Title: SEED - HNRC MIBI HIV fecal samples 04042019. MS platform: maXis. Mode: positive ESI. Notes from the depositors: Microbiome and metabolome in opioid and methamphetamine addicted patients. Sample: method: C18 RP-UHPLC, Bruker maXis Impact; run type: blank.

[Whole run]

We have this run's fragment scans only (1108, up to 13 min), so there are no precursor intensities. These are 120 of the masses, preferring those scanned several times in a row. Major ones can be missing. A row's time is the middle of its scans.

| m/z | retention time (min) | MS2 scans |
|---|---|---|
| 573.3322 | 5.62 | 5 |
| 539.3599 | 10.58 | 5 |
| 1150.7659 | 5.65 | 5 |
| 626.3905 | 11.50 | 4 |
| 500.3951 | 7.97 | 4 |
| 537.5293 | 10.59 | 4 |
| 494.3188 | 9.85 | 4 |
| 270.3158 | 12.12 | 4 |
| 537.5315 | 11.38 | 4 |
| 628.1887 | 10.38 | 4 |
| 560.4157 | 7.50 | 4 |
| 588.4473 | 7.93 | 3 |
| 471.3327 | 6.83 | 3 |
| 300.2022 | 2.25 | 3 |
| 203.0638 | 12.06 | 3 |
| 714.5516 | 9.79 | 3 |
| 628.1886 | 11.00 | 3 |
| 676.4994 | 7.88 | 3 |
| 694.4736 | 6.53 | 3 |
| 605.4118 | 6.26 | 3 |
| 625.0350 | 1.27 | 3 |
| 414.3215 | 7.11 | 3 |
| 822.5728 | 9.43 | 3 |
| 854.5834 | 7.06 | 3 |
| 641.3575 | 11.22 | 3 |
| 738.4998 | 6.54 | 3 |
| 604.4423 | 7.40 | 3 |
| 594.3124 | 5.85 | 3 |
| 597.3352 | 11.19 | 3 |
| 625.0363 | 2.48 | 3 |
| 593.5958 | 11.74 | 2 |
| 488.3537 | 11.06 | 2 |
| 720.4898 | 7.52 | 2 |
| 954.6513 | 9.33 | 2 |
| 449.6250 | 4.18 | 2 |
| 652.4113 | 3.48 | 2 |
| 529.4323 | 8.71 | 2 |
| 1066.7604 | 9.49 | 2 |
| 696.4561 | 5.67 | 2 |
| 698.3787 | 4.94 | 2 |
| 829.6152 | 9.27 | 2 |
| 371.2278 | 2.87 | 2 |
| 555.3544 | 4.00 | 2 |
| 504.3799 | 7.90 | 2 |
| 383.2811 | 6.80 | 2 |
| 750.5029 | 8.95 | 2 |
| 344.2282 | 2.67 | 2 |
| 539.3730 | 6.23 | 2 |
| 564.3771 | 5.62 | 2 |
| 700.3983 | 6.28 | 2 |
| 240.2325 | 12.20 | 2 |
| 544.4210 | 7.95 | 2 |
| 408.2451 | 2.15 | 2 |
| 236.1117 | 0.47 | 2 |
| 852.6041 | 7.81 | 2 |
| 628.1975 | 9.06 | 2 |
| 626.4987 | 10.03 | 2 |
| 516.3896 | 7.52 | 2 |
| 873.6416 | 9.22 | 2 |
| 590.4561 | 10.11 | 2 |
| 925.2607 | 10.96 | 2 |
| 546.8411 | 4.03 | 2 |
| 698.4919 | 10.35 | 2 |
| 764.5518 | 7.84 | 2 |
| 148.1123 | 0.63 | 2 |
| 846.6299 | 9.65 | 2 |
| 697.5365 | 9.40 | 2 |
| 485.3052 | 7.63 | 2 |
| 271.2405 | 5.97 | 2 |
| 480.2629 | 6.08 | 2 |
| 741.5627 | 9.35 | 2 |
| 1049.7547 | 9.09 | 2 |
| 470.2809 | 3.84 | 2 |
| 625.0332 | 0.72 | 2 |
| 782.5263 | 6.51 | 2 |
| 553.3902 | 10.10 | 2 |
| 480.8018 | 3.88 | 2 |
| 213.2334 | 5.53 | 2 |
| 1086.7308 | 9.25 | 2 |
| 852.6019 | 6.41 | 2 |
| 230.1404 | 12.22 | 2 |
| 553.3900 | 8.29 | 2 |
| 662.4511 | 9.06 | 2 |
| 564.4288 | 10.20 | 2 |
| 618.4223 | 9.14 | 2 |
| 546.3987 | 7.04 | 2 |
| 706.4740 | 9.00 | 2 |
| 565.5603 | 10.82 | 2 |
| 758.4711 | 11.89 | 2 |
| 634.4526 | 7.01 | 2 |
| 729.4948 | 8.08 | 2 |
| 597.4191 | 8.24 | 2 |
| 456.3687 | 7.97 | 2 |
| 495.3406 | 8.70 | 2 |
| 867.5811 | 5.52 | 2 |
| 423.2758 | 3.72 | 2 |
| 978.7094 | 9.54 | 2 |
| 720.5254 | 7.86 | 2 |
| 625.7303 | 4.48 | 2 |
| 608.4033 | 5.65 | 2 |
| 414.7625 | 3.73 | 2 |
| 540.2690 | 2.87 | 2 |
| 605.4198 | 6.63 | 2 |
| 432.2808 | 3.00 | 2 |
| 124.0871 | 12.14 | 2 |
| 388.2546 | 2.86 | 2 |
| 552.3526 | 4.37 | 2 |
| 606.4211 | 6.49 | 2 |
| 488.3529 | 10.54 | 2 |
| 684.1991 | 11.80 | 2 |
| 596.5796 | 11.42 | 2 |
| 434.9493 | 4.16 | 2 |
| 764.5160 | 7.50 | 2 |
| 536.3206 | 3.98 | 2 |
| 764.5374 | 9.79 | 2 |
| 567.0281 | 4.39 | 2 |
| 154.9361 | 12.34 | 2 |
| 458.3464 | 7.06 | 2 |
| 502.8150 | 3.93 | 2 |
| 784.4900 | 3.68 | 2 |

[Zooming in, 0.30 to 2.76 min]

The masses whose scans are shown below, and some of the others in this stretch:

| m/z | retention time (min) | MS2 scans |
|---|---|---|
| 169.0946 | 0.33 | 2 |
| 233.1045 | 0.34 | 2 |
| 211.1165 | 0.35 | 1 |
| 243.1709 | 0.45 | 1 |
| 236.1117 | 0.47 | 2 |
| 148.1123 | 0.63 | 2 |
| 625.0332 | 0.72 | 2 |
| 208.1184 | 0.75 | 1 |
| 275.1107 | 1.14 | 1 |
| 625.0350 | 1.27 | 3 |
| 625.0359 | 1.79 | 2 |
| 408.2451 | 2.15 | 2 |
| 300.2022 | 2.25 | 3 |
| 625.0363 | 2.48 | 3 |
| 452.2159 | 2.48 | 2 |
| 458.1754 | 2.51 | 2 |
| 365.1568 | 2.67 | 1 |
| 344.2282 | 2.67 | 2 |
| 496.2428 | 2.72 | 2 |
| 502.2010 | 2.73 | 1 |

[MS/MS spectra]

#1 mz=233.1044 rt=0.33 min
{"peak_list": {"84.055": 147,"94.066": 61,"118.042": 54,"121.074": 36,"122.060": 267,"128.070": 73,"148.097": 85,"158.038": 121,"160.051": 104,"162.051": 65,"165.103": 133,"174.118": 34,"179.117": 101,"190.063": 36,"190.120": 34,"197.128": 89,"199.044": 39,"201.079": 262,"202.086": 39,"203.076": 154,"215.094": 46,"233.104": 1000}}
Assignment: Neutral losses: H2O to 215.094, CH4O to 201.079, HCl to 197.128. Small ions: 94.066 C6H8N+. Formula: undetermined. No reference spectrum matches.

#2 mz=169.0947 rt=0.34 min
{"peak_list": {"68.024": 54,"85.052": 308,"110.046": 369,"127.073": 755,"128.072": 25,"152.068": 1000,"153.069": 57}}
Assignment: [M+H]+ of C4H8N8; best candidate, uncertain: 2-(4,6-diamino-1,3,5-triazin-2-yl)guanidine, NC(N)=Nc1nc(N)nc(N)n1.
Candidates for C4H8N8 [M+H]+, with the chance of each:
  2-(4,6-diamino-1,3,5-triazin-2-yl)guanidine, NC(N)=Nc1nc(N)nc(N)n1 (0.67)
  other (0.33)

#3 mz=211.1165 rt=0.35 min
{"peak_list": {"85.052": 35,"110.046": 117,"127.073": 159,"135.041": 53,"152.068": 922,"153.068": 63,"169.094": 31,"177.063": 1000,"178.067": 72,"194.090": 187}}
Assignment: Neutral losses: NH3 to 194.090. Formula candidates: C7H16N4NaO2+ 0.32. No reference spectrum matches.

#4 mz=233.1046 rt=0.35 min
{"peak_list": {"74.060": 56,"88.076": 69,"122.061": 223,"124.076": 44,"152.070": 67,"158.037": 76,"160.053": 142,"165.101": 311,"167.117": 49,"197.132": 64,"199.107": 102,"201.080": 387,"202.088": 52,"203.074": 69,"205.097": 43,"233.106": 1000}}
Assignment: Tentative composition C11H13N4O2+. This scan alone may not settle the call.

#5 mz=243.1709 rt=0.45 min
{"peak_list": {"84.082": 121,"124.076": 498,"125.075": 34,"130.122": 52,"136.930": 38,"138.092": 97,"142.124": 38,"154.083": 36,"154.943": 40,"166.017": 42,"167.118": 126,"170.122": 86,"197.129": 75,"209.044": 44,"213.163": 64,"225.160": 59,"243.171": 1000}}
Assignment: Best formula C12H22N2O3 as [M+H]+; not identified further.
Annotated peaks:
  84.082 = C5H10N+
  124.076 = C7H10NO+
  130.122 = C7H16NO+
  138.092 = C8H12NO+
  142.124 = C8H16NO+
  167.118 = C9H15N2O+ (loss of C3H8O2)
  197.129 = C10H17N2O2+ (loss of C2H6O)
  225.160 = C12H21N2O2+ (loss of H2O)
  243.171 = precursor

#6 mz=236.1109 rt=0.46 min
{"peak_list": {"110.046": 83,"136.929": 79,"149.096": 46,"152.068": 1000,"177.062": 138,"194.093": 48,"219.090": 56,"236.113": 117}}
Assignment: Ion C6H10N11+, likely [M+H]+ of C6H9N11; structure open. Likely class: Triazines.
Candidates for C6H9N11 [M+H]+, with the chance of each:
  Nc1nc(N)nc(Nc2nc(N)nc(N)n2)n1 (0.49)
  other (0.51)

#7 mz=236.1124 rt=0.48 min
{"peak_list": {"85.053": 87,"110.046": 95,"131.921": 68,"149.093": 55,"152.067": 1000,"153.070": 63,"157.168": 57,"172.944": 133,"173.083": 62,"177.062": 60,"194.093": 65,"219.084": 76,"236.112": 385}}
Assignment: Formula candidates: C9H18NO6+ 0.58; C13H18NOS+ 0.38. The first would be C9H17NO6 as [M+H]+. If C9H18NO6+: peaks explained: 173.083 C8H13O4+, 110.046 C2H8NO4+. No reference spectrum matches.

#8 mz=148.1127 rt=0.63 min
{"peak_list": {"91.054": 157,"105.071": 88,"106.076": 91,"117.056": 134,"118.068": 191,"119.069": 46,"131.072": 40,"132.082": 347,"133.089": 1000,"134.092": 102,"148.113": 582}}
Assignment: Ion C10H14N+, likely [M+H]+ of C10H13N; structure open.
Annotated peaks:
  91.054 = C7H7+ (loss of C3H7N)
  105.071 = C8H9+ (loss of C2H5N)
  132.082 = C9H10N+ (loss of CH4)
  148.113 = precursor
Candidates for C10H13N [M+H]+, with the chance of each:
  Actinidine, Cc1cncc2c1CCC2C (0.11)
  other (0.89)

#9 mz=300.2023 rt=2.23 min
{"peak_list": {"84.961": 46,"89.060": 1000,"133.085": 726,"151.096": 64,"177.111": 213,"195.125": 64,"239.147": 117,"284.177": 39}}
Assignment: Ion formula C12H30NO7+; adduct and structure open. This scan alone may not settle the call.

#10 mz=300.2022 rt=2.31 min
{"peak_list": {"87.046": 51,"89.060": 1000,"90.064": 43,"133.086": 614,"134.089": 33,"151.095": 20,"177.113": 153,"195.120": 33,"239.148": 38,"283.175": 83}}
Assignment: Hexaethylene glycol, OCCOCCOCCOCCOCCOCCO; C12H26O7, [M+NH4]+. No standard was run. Likely class: Organooxygen compounds.
Annotated peaks:
  87.046 = C4H7O2+
  89.060 = C4H9O2+ from *CCOCCO
  283.175 = C12H27O7+ (loss of NH3)
Candidates for C12H26O7 [M+NH4]+, with the chance of each:
  Hexaethylene glycol, OCCOCCOCCOCCOCCOCCO (0.94)
  other (0.06)

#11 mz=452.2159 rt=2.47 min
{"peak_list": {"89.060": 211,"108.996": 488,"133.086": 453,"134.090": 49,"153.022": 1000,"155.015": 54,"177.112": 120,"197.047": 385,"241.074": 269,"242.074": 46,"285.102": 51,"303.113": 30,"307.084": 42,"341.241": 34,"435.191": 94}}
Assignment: [M+NH4]+ of C16H34O11S; best candidate, uncertain: O=S(=O)(O)CCOCCOCCOCCOCCOCCOCCOCCO. Likely class: Organic sulfonic acids and derivatives.
Annotated peaks:
  89.060 = C4H9O2+
  108.996 = C2H5O3S+
  153.022 = C4H9O4S+
  155.015 = C7H7O2S+
  197.047 = C6H13O5S+
  241.074 = C8H17O6S+
  435.191 = C16H35O11S+ (loss of NH3)
Candidates for C16H34O11S [M+NH4]+, with the chance of each:
  O=S(=O)(O)CCOCCOCCOCCOCCOCCOCCOCCO (0.52)
  other (0.48)

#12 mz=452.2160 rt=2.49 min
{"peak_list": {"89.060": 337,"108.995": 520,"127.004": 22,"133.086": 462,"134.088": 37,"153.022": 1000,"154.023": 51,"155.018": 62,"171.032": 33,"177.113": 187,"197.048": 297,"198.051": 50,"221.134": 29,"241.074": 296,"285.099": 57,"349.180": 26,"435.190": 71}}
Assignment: [M+NH4]+ of C16H34O11S; best candidate, uncertain: O=S(=O)(O)CCOCCOCCOCCOCCOCCOCCOCCO.
Annotated peaks:
  89.060 = C4H9O2+
  108.995 = C2H5O3S+
  153.022 = C4H9O4S+
  197.048 = C6H13O5S+
  241.074 = C8H17O6S+
  435.190 = C16H35O11S+ (loss of NH3)
Candidates for C16H34O11S [M+NH4]+, with the chance of each:
  O=S(=O)(O)CCOCCOCCOCCOCCOCCOCCOCCO (0.52)
  other (0.48)

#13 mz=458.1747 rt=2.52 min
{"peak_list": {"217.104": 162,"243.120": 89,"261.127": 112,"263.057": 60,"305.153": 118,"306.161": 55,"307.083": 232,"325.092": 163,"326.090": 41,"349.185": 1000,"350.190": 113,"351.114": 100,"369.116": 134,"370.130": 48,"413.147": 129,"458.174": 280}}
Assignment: Tentative composition C16H34NaO11S+. The selected precursor is its M+1 isotope peak.

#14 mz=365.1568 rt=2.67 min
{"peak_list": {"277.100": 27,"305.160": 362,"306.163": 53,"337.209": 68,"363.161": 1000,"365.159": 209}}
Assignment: Ion formula C14H30KO8+; adduct and structure open. This ion alone may not settle the call. Some main peaks are unassigned, so the spectrum may be mixed.

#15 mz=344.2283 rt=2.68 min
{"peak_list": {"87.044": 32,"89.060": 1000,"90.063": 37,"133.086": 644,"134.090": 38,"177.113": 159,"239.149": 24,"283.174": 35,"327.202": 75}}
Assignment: heptaethylene glycol, OCCOCCOCCOCCOCCOCCOCCO; C14H30O8, [M+NH4]+. No standard was run. Likely class: Organooxygen compounds.
Annotated peaks:
  89.060 = C4H9O2+ from *CCOCCO
  327.202 = C14H31O8+ (loss of NH3)
Candidates for C14H30O8 [M+NH4]+, with the chance of each:
  heptaethylene glycol, OCCOCCOCCOCCOCCOCCOCCO (0.96)
  other (0.04)

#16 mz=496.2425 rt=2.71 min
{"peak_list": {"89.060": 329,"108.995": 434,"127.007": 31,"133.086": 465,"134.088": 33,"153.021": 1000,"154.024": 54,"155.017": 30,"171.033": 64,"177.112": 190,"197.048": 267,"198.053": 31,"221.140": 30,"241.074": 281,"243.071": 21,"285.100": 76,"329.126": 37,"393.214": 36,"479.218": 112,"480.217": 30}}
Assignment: Neutral losses: NH3 to 479.218. Small ions: 89.060 C4H9O2+. Often a marker: 89.060 (polyethylene glycol unit); isomers are possible. Formula: undetermined. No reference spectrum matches.

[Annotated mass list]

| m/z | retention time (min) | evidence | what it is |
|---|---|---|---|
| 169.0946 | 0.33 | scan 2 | tentatively 2-(4,6-diamino-1,3,5-triazin-2-yl)guanidine, C4H8N8 [M+H]+ |
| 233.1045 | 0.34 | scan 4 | tentatively C11H13N4O2+ |
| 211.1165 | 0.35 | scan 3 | no label |
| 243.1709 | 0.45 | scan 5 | probably C12H22N2O3 [M+H]+ |
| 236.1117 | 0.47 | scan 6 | probably C6H9N11 [M+H]+ |
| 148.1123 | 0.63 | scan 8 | probably C10H13N [M+H]+ |
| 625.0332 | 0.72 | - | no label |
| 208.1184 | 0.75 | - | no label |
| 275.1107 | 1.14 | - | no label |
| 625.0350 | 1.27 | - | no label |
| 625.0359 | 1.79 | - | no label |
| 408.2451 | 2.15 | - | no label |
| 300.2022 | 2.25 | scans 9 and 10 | Hexaethylene glycol, C12H26O7 [M+NH4]+, usually a lab contaminant |
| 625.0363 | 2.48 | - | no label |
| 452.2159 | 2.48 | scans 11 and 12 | tentatively O=S(=O)(O)CCOCCOCCOCCOCCOCCOCCOCCO, C16H34O11S [M+NH4]+, usually a lab contaminant |
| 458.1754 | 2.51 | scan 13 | perhaps an isotope peak of C16H34NaO11S+ |
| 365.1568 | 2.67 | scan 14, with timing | probably [M+K]+ of the molecule that gives 344.2282 (heptaethylene glycol), usually a lab contaminant |
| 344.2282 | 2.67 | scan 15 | heptaethylene glycol, C14H30O8 [M+NH4]+, usually a lab contaminant |
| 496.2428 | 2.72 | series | likely an ethoxylated polymer, in a series with steps of C2H4O |
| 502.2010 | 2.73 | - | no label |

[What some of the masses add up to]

- At 2.67 min, 2 masses probably come from one molecule, heptaethylene glycol (C14H30O8), usually a lab contaminant: 344.2282 [M+NH4]+ and 365.1568 [M+K]+.